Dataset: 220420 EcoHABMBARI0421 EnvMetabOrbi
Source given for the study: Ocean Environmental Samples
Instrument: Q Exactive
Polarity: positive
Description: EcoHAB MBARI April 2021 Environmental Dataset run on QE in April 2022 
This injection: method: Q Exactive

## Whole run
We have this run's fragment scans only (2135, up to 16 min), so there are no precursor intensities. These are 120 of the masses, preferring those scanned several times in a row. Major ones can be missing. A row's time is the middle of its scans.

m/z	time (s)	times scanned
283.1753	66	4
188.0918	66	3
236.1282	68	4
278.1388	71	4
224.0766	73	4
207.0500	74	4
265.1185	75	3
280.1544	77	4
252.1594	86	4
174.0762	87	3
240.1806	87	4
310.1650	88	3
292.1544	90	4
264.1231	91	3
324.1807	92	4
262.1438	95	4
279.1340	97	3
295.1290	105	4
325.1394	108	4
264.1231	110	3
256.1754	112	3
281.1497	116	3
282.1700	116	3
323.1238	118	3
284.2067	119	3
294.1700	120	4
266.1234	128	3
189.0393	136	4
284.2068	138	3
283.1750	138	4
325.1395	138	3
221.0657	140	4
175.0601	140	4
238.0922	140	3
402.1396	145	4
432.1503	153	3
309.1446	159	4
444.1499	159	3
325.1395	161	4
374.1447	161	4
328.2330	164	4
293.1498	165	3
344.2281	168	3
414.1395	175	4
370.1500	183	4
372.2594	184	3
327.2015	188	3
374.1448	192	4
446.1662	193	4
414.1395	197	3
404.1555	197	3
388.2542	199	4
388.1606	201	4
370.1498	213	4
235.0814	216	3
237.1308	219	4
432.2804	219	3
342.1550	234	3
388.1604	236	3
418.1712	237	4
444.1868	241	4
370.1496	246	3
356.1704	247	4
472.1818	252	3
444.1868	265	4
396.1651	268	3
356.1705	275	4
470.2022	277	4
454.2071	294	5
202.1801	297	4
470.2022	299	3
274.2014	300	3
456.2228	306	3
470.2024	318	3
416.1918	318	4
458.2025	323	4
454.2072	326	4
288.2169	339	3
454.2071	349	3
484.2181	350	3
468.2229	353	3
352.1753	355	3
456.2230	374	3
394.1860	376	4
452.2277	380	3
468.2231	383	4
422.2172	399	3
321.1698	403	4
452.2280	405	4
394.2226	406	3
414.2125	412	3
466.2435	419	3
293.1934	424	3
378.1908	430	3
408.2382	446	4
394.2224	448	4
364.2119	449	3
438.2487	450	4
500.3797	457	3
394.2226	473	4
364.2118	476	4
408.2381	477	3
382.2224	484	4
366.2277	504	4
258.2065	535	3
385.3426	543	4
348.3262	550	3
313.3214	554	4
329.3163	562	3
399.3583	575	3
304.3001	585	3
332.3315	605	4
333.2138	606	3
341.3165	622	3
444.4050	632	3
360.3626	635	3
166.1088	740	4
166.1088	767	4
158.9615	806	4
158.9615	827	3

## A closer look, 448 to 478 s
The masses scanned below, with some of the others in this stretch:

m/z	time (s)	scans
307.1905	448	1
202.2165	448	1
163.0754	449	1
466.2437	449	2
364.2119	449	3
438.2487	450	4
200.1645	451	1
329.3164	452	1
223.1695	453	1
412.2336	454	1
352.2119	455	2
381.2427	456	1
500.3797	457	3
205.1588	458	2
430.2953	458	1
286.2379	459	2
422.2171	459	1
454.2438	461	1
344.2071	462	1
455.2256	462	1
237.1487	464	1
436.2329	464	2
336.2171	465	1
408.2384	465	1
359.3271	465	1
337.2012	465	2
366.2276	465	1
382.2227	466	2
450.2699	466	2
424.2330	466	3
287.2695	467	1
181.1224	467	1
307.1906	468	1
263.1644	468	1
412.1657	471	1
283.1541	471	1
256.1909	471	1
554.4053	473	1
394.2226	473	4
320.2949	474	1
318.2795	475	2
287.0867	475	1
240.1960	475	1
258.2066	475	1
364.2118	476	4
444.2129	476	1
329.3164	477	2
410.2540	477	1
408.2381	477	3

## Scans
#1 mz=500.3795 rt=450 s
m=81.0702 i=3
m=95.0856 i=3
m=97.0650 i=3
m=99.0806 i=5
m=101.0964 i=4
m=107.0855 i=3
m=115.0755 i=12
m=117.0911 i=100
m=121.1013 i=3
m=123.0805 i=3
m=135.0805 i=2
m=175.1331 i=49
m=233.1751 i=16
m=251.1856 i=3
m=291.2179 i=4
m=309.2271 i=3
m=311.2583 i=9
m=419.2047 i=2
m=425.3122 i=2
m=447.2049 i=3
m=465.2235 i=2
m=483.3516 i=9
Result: [M+NH4]+ of C24H50O9, probably PPG (8), CC(O)COC(C)COC(C)COC(C)COC(C)COC(C)COC(C)COC(C)CO. Confidence 0.75. Likely class: Organooxygen compounds.
Candidates for C24H50O9 [M+NH4]+, with the chance of each:
- PPG (8), CC(O)COC(C)COC(C)COC(C)COC(C)COC(C)COC(C)COC(C)CO: 75%
- OCCCOCCCOCCCOCCCOCCCOCCCOCCCOCCCO: 5%
- CC(O)COC(C)COC(C)COC(C)COCC(C)OCC(C)OCC(C)OCC(C)O: 4%
- something else: 16%
Annotated peaks:
- 483.3516: C24H51O9+ (NH3 lost)
- 233.1751: C12H25O4+
- 175.1331: C9H19O3+
- 117.0911: C6H13O2+
- 115.0755: C6H11O2+
- 101.0964: C6H13O+
- 99.0806: C6H11O+

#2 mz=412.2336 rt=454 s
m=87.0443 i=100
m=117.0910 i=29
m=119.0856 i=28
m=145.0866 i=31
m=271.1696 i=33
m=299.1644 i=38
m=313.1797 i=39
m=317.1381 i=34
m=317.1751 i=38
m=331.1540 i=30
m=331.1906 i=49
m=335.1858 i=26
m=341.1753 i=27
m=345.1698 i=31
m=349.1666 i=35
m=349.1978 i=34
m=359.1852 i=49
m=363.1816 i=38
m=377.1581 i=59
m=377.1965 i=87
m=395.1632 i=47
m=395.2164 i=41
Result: Ion C21H34NO7+, likely [M+NH4]+ of C21H30O7; structure open. Confidence 0.95.
Annotated peaks:
- 377.1965: C21H29O6+ (H2O + NH3 lost)
- 363.1816: C20H27O6+
- 359.1852: C21H27O5+ (2 H2O + NH3 lost)
- 345.1698: C20H25O5+
- 341.1753: C21H25O4+
- 335.1858: C19H27O5+ (C2H7NO2 lost)
- 331.1906: C20H27O4+
- 331.1540: C19H23O5+
- 317.1751: C19H25O4+
- 317.1381: C18H21O5+
- 313.1797: C20H25O3+
- 299.1644: C19H23O3+
- 271.1696: C18H23O2+
- 145.0866: C7H13O3+
- 119.0856: C9H11+
- 117.0910: C6H13O2+
- 87.0443: C4H7O2+

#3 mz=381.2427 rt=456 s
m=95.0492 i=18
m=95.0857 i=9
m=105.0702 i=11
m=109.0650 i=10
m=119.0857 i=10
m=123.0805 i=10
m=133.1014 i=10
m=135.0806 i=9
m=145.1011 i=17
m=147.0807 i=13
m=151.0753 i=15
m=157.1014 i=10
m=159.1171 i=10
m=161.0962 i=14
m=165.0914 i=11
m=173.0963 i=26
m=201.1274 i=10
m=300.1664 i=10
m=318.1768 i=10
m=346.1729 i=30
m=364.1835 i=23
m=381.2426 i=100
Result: Ion formula C25H33O3+; adduct and structure open. Confidence 0.96.
Annotated peaks:
- 381.2426: C25H33O3+ (precursor)
- 201.1274: C14H17O+
- 173.0963: C12H13O+
- 165.0914: C10H13O2+
- 161.0962: C11H13O+
- 159.1171: C12H15+
- 157.1014: C12H13+
- 151.0753: C9H11O2+
- 147.0807: C10H11O+
- 145.1011: C11H13+
- 135.0806: C9H11O+
- 133.1014: C10H13+
- 123.0805: C8H11O+
- 119.0857: C9H11+
- 109.0650: C7H9O+
- 105.0702: C8H9+
- 95.0857: C7H11+
- 95.0492: C6H7O+

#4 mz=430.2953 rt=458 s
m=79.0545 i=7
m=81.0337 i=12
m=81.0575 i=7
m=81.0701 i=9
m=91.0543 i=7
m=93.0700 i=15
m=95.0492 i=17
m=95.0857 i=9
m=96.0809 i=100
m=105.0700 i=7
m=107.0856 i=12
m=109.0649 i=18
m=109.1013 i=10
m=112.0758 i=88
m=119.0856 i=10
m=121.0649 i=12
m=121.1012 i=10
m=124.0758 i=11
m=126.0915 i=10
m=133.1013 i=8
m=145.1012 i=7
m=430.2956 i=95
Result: Ion formula C26H40NO4+; adduct and structure open. Confidence 1.00.
Annotated peaks:
- 430.2956: C26H40NO4+ (precursor)
- 145.1012: C11H13+
- 133.1013: C10H13+
- 126.0915: C7H12NO+
- 124.0758: C7H10NO+
- 121.1012: C9H13+
- 121.0649: C8H9O+
- 119.0856: C9H11+
- 112.0758: C6H10NO+
- 109.1013: C8H13+
- 109.0649: C7H9O+
- 107.0856: C8H11+
- 105.0700: C8H9+
- 96.0809: C6H10N+
- 95.0857: C7H11+
- 95.0492: C6H7O+
- 93.0700: C7H9+
- 91.0543: C7H7+
- 81.0701: C6H9+
- 81.0337: C5H5O+
- 79.0545: C6H7+

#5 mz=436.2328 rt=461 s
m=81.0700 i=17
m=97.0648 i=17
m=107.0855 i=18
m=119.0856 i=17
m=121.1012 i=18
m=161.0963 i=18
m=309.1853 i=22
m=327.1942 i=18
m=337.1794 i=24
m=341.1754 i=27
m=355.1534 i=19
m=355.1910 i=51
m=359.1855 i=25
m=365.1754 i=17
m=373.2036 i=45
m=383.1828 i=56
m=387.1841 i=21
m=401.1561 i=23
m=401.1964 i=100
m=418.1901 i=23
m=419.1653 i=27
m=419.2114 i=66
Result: Ion C23H34NO7+, likely [M+NH4]+ of C23H30O7; structure open. Confidence 0.93.
Annotated peaks:
- 401.1964: C23H29O6+ (H2O + NH3 lost)
- 365.1754: C23H25O4+
- 359.1855: C21H27O5+ (C2H7NO2 lost)
- 355.1910: C22H27O4+
- 355.1534: C21H23O5+
- 341.1754: C21H25O4+
- 337.1794: C22H25O3+
- 309.1853: C21H25O2+
- 161.0963: C11H13O+
- 121.1012: C9H13+
- 119.0856: C9H11+
- 107.0855: C8H11+
- 97.0648: C6H9O+
- 81.0700: C6H9+

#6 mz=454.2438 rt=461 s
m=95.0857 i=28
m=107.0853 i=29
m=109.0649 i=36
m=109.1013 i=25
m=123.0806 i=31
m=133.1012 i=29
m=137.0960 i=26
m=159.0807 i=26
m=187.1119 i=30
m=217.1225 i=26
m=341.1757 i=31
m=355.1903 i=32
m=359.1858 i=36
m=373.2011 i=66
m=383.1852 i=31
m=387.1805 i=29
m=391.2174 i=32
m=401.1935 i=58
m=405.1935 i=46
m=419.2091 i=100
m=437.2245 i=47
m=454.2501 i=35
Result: Ion C23H36NO8+, likely [M+NH4]+ of C23H32O8; structure open. Confidence 0.93.
Annotated peaks:
- 387.1805: C22H27O6+
- 383.1852: C23H27O5+
- 373.2011: C22H29O5+
- 359.1858: C21H27O5+
- 355.1903: C22H27O4+
- 341.1757: C21H25O4+
- 217.1225: C14H17O2+
- 187.1119: C13H15O+
- 159.0807: C11H11O+
- 137.0960: C9H13O+
- 133.1012: C10H13+
- 123.0806: C8H11O+
- 109.1013: C8H13+
- 109.0649: C7H9O+
- 107.0853: C8H11+
- 95.0857: C7H11+

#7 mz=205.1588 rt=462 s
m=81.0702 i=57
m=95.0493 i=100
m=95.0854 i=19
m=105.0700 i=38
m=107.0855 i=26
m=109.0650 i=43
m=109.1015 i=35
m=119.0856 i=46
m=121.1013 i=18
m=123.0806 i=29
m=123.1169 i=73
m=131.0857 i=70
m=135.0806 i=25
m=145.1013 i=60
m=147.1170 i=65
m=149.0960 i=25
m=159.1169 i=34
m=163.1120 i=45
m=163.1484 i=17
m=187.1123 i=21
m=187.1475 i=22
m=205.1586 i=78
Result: Ion formula C14H21O+; adduct and structure open. Confidence 1.00.
Annotated peaks:
- 205.1586: C14H21O+ (precursor)
- 187.1475: C14H19+ (H2O lost)
- 163.1484: C12H19+ (C2H2O lost)
- 163.1120: C11H15O+ (C3H6 lost)
- 159.1169: C12H15+ (C2H6O lost)
- 149.0960: C10H13O+ (C4H8 lost)
- 147.1170: C11H15+ (C3H6O lost)
- 145.1013: C11H13+ (C3H8O lost)
- 135.0806: C9H11O+ (C5H10 lost)
- 131.0857: C10H11+ (C4H10O lost)
- 123.1169: C9H15+ (C5H6O lost)
- 123.0806: C8H11O+ (C6H10 lost)
- 121.1013: C9H13+ (C5H8O lost)
- 119.0856: C9H11+ (C5H10O lost)
- 109.1015: C8H13+ (C6H8O lost)
- 109.0650: C7H9O+ (C7H12 lost)
- 107.0855: C8H11+ (C6H10O lost)
- 105.0700: C8H9+
- 95.0854: C7H11+
- 95.0493: C6H7O+
- 81.0702: C6H9+

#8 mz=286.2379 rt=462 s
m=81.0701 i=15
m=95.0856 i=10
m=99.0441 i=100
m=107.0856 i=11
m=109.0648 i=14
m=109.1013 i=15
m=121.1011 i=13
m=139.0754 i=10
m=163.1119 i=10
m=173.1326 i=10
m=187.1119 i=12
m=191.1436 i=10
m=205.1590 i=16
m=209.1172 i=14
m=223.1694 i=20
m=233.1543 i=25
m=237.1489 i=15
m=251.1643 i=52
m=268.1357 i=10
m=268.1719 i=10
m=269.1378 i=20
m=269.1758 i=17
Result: Ion C16H32NO3+, likely [M+NH4]+ of C16H28O3; structure open. Confidence 0.83.
Annotated peaks:
- 223.1694: C14H23O2+
- 205.1590: C14H21O+
- 191.1436: C13H19O+
- 173.1326: C13H17+
- 139.0754: C8H11O2+
- 121.1011: C9H13+
- 109.1013: C8H13+
- 109.0648: C7H9O+
- 107.0856: C8H11+
- 99.0441: C5H7O2+
- 95.0856: C7H11+
- 81.0701: C6H9+

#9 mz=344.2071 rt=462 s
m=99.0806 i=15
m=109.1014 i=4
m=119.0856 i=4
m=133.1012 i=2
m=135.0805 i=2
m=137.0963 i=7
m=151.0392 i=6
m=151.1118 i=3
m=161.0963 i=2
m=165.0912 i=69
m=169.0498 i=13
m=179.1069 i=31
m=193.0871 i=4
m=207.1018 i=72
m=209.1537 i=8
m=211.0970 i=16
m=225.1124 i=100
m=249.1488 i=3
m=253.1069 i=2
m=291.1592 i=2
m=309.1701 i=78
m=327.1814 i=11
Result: Ion C17H30NO6+, likely [M+NH4]+ of C17H26O6; structure open. Confidence 0.99.
Annotated peaks:
- 327.1814: C17H27O6+ (NH3 lost)
- 309.1701: C17H25O5+ (H2O + NH3 lost)
- 225.1124: C12H17O4+
- 211.0970: C11H15O4+
- 209.1537: C13H21O2+
- 179.1069: C11H15O2+
- 169.0498: C8H9O4+
- 165.0912: C10H13O2+
- 151.0392: C8H7O3+
- 137.0963: C9H13O+
- 119.0856: C9H11+
- 99.0806: C6H11O+

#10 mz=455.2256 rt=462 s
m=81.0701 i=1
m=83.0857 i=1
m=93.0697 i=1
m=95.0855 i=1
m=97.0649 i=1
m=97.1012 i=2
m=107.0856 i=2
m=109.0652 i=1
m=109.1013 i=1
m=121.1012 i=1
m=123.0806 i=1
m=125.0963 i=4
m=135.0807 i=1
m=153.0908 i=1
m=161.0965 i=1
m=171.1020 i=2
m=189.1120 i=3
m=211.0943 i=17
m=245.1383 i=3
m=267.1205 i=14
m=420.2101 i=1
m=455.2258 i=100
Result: Ion formula probably C21H36NaO9+.
Annotated peaks:
- 455.2258: C21H36NaO9+ (precursor)
- 267.1205: C12H20NaO5+
- 245.1383: C12H21O5+
- 211.0943: C9H16NaO4+
- 189.1120: C9H17O4+
- 171.1020: C9H15O3+
- 161.0965: C11H13O+
- 153.0908: C9H13O2+
- 135.0807: C9H11O+
- 125.0963: C8H13O+
- 123.0806: C8H11O+
- 121.1012: C9H13+
- 109.1013: C8H13+
- 109.0652: C7H9O+
- 107.0856: C8H11+
- 97.1012: C7H13+
- 97.0649: C6H9O+
- 95.0855: C7H11+
- 93.0697: C7H9+
- 83.0857: C6H11+
- 81.0701: C6H9+

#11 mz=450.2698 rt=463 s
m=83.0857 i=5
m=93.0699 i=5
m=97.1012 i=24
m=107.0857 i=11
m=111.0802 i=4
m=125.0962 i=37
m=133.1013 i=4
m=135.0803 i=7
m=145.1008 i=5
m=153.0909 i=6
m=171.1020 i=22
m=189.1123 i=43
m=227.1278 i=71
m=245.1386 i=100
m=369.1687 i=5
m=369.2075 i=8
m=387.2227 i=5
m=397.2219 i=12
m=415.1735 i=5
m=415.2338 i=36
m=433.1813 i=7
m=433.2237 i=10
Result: Ion formula probably C21H40NO9+.
Annotated peaks:
- 415.2338: C21H35O8+ (H2O + NH3 lost)
- 397.2219: C21H33O7+ (2 H2O + NH3 lost)
- 245.1386: C12H21O5+
- 227.1278: C12H19O4+
- 189.1123: C9H17O4+
- 171.1020: C9H15O3+
- 153.0909: C9H13O2+
- 145.1008: C11H13+
- 135.0803: C9H11O+
- 133.1013: C10H13+
- 125.0962: C8H13O+
- 111.0802: C7H11O+
- 107.0857: C8H11+
- 97.1012: C7H13+
- 93.0699: C7H9+
- 83.0857: C6H11+

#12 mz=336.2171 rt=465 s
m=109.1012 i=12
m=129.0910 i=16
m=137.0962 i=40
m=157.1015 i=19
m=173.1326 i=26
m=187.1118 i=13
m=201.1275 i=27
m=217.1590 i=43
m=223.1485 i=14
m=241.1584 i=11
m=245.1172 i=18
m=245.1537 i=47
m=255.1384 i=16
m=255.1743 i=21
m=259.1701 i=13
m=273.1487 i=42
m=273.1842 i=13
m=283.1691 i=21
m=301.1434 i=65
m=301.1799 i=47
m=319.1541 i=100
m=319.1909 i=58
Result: Ion C19H30NO4+, likely [M+NH4]+ of C19H26O4; structure open. Confidence 0.95.
Annotated peaks:
- 319.1909: C19H27O4+ (NH3 lost)
- 301.1799: C19H25O3+ (H2O + NH3 lost)
- 283.1691: C19H23O2+ (2 H2O + NH3 lost)
- 273.1842: C18H25O2+ (CH5NO2 lost)
- 273.1487: C17H21O3+
- 259.1701: C17H23O2+ (C2H7NO2 lost)
- 255.1743: C18H23O+
- 255.1384: C17H19O2+
- 245.1537: C16H21O2+ (C3H9NO2 lost)
- 241.1584: C17H21O+
- 223.1485: C17H19+
- 217.1590: C15H21O+
- 201.1275: C14H17O+
- 187.1118: C13H15O+
- 173.1326: C13H17+
- 157.1015: C12H13+
- 137.0962: C9H13O+
- 129.0910: C7H13O2+
- 109.1012: C8H13+

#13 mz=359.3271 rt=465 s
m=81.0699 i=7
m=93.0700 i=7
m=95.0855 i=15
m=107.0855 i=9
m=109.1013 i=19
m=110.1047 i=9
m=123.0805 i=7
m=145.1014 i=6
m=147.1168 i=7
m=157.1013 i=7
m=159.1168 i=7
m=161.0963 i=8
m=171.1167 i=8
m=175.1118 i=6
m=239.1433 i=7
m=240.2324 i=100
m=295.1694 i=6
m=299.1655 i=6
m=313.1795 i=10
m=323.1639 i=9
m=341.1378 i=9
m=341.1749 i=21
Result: Ion C20H43N2O3+, likely [M]+ of C20H43N2O3; structure open. Confidence 0.81. Likely class: Fatty Acyls.
Candidates for C20H43N2O3 [M]+, with the chance of each:
- CCCCCCCCCCCC(=O)NCCC[N+](C)(C)CC(O)CO: 53%
- something else: 47%
Annotated peaks:
- 240.2324: C15H30NO+
- 175.1118: C12H15O+
- 171.1167: C13H15+
- 161.0963: C11H13O+
- 159.1168: C12H15+
- 157.1013: C12H13+
- 147.1168: C11H15+
- 145.1014: C11H13+
- 123.0805: C8H11O+
- 109.1013: C8H13+
- 107.0855: C8H11+
- 95.0855: C7H11+
- 93.0700: C7H9+
- 81.0699: C6H9+

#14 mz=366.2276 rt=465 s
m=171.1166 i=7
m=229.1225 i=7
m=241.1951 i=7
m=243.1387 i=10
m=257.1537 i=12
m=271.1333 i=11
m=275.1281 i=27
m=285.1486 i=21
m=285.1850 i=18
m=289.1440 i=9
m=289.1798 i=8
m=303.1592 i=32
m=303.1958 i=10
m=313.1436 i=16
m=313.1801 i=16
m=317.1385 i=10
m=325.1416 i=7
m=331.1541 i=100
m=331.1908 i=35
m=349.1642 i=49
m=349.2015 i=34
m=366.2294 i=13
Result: Ion C20H32NO5+, likely [M+NH4]+ of C20H28O5; structure open.

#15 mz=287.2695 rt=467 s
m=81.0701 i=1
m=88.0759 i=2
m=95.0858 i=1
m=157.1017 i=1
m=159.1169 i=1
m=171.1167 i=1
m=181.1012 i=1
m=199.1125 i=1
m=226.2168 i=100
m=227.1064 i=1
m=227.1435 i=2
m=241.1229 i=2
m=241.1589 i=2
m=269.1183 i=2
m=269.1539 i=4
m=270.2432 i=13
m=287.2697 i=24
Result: Ion C16H35N2O2+, likely [M+H]+ of C16H34N2O2; structure open. Confidence 0.99.
Candidates for C16H34N2O2 [M+H]+, with the chance of each:
- N-[2-(2-hydroxyethylamino)ethyl]dodecanamide, CCCCCCCCCCCC(=O)NCCNCCO: 46%
- something else: 54%
Annotated peaks:
- 287.2697: C16H35N2O2+ (precursor)
- 270.2432: C16H32NO2+ (NH3 lost)
- 226.2168: C14H28NO+ (C2H7NO lost)

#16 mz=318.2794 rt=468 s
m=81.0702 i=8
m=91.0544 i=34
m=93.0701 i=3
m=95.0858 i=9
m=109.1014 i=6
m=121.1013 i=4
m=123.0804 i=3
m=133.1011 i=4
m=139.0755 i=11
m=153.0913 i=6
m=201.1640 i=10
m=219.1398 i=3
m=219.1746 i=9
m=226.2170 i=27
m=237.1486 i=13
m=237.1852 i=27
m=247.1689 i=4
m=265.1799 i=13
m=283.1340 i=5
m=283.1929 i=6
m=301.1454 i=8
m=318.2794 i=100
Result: Ion formula C21H36NO+; adduct and structure open. Confidence 0.93.
Annotated peaks:
- 318.2794: C21H36NO+ (precursor)
- 226.2170: C14H28NO+ (C7H8 lost)
- 219.1746: C15H23O+ (C6H13N lost)
- 201.1640: C15H21+
- 133.1011: C10H13+
- 123.0804: C8H11O+
- 121.1013: C9H13+
- 109.1014: C8H13+
- 95.0858: C7H11+
- 93.0701: C7H9+
- 91.0544: C7H7+
- 81.0702: C6H9+

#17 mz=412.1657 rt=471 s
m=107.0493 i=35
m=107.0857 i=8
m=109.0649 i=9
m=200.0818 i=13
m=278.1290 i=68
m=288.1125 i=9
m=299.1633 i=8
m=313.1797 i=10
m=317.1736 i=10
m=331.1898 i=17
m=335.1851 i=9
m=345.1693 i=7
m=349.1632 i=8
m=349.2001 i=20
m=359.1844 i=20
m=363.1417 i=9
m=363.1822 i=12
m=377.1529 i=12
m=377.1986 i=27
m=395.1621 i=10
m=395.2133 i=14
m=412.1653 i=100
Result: [M+H]+ of C25H21N3O3; probably Coelenteramide, O=C(Cc1ccc(O)cc1)Nc1ncc(-c2ccc(O)cc2)nc1Cc1ccccc1 or a near isomer.

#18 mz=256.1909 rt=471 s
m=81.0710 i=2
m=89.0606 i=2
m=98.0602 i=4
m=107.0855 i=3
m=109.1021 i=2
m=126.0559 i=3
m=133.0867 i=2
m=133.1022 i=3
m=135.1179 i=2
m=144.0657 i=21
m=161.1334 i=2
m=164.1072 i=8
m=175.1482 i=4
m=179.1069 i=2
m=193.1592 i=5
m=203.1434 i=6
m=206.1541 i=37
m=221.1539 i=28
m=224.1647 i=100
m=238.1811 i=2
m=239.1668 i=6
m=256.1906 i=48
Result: Ion formula C14H26NO3+; adduct and structure open. Confidence 1.00.
Annotated peaks:
- 256.1906: C14H26NO3+ (precursor)
- 224.1647: C13H22NO2+ (CH4O lost)
- 221.1539: C14H21O2+ (H2O + NH3 lost)
- 206.1541: C13H20NO+
- 203.1434: C14H19O+ (2 H2O + NH3 lost)
- 193.1592: C13H21O+ (CH5NO2 lost)
- 175.1482: C13H19+

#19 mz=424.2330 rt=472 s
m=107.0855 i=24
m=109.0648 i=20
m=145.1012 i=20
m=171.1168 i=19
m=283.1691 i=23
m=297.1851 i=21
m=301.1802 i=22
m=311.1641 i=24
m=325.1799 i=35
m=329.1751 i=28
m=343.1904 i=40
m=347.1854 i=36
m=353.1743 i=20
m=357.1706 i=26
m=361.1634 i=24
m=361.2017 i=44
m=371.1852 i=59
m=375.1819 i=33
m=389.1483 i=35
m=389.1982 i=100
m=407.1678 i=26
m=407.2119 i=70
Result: Ion C22H34NO7+, likely [M+NH4]+ of C22H30O7; structure open. Confidence 0.90.
Annotated peaks:
- 375.1819: C21H27O6+
- 371.1852: C22H27O5+ (2 H2O + NH3 lost)
- 361.2017: C21H29O5+ (CH5NO2 lost)
- 357.1706: C21H25O5+
- 353.1743: C22H25O4+
- 347.1854: C20H27O5+ (C2H7NO2 lost)
- 343.1904: C21H27O4+
- 329.1751: C20H25O4+
- 325.1799: C21H25O3+
- 311.1641: C20H23O3+
- 301.1802: C19H25O3+
- 297.1851: C20H25O2+
- 283.1691: C19H23O2+
- 171.1168: C13H15+
- 145.1012: C11H13+
- 109.0648: C7H9O+
- 107.0855: C8H11+

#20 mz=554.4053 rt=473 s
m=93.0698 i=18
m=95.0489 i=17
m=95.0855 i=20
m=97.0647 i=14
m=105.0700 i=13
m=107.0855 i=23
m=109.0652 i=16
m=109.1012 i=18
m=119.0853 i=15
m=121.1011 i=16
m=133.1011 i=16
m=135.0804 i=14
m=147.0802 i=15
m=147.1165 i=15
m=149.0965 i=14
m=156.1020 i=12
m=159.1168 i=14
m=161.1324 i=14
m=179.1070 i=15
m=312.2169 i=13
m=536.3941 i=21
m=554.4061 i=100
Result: Ion C31H56NO7+; neutral C31H55NO7, RDBE 5; structure open.
Annotated peaks:
- 554.4061: C31H56NO7+ (precursor)
- 536.3941: C31H54NO6+ (H2O lost)
- 312.2169: C17H30NO4+
- 179.1070: C11H15O2+
- 161.1324: C12H17+
- 159.1168: C12H15+
- 156.1020: C8H14NO2+
- 149.0965: C10H13O+
- 147.1165: C11H15+
- 147.0802: C10H11O+
- 135.0804: C9H11O+
- 133.1011: C10H13+
- 121.1011: C9H13+
- 119.0853: C9H11+
- 109.1012: C8H13+
- 109.0652: C7H9O+
- 107.0855: C8H11+
- 105.0700: C8H9+
- 97.0647: C6H9O+
- 95.0855: C7H11+
- 95.0489: C6H7O+
- 93.0698: C7H9+

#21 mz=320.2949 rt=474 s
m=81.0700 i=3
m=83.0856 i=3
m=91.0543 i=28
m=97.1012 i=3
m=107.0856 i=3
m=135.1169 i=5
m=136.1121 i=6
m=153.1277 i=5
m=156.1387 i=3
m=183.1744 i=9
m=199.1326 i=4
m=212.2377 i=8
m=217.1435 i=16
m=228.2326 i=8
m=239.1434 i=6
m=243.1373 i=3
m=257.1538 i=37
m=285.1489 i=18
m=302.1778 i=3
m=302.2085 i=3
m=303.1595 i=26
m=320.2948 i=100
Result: By mass alone: 156.1387 C9H18NO+, 153.1277 C10H17O+, 136.1121 C9H14N+, 135.1169 C10H15+, 107.0856 C8H11+, 97.1012 C7H13+, 91.0543 C7H7+, 83.0856 C6H11+, 81.0700 C6H9+. Formula: undetermined. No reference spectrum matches.

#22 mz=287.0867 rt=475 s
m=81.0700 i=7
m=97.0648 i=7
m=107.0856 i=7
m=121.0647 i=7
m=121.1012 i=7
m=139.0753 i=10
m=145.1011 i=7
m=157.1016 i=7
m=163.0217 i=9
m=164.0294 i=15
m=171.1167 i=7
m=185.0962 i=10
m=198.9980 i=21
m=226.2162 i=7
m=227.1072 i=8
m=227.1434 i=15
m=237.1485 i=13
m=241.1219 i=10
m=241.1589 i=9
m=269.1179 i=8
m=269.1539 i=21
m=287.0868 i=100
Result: By mass alone: 171.1167 C13H15+, 157.1016 C12H13+, 145.1011 C11H13+, 121.1012 C9H13+, 121.0647 C8H9O+, 107.0856 C8H11+, 97.0648 C6H9O+, 81.0700 C6H9+. Formula: undetermined. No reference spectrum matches.

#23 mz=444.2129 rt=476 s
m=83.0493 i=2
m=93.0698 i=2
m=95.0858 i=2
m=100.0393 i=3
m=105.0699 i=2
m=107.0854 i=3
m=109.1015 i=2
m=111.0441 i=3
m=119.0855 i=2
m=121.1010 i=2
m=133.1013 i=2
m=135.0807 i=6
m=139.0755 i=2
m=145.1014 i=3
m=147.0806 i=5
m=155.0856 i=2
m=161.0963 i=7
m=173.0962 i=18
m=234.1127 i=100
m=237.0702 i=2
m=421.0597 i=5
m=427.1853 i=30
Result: Ion formula C23H30N3O6+; adduct and structure open. Confidence 1.00. Likely class: Benzene and substituted derivatives.
Annotated peaks:
- 427.1853: C23H27N2O6+ (NH3 lost)
- 234.1127: C13H16NO3+
- 173.0962: C12H13O+
- 161.0963: C11H13O+
- 147.0806: C10H11O+
- 135.0807: C9H11O+

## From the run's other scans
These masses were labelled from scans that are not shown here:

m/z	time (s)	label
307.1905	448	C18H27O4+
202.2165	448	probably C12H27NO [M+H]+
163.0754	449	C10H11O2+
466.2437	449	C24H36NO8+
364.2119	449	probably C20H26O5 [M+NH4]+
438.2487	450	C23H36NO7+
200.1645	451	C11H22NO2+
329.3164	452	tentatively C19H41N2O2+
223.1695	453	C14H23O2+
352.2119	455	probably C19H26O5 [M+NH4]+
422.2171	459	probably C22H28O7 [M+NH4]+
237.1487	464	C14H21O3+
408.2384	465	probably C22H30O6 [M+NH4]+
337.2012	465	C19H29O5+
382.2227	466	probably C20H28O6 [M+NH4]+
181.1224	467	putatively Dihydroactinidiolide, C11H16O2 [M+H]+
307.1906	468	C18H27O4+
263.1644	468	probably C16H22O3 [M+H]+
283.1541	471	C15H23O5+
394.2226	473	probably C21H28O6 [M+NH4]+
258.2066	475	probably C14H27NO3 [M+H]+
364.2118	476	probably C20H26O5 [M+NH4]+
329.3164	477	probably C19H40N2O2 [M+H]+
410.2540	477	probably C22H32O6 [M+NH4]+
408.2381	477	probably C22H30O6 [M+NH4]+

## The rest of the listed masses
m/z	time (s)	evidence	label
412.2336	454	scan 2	probably C21H30O7 [M+NH4]+
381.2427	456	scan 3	C25H33O3+
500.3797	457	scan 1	likely PPG (8), C24H50O9 [M+NH4]+, usually a lab contaminant
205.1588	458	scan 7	C14H21O+
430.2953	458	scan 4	C26H40NO4+
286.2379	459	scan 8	probably C16H28O3 [M+NH4]+
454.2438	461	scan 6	probably C23H32O8 [M+NH4]+
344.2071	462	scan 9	probably C17H26O6 [M+NH4]+
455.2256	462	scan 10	tentatively C21H36NaO9+
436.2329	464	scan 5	probably C23H30O7 [M+NH4]+
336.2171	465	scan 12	probably C19H26O4 [M+NH4]+
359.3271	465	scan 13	probably C20H43N2O3 [M]+
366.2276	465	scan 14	probably C20H28O5 [M+NH4]+
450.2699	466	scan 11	tentatively C21H40NO9+
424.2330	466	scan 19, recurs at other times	probably C22H30O7 [M+NH4]+ (perhaps background, or a peak's tail)
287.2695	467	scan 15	probably C16H34N2O2 [M+H]+
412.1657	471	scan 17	likely Coelenteramide or an isomer, C25H21N3O3 [M+H]+
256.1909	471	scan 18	C14H26NO3+
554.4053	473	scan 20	C31H56NO7+
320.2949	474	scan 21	no label
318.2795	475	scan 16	C21H36NO+
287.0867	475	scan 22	no label
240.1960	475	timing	probably [M+H-H2O]+ of the molecule that gives 258.2066 (C14H27NO3)
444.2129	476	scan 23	C23H30N3O6+

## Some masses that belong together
- At 475 s, 2 masses probably come from one molecule, C14H27NO3: 258.2066 [M+H]+ and 240.1960 [M+H-H2O]+.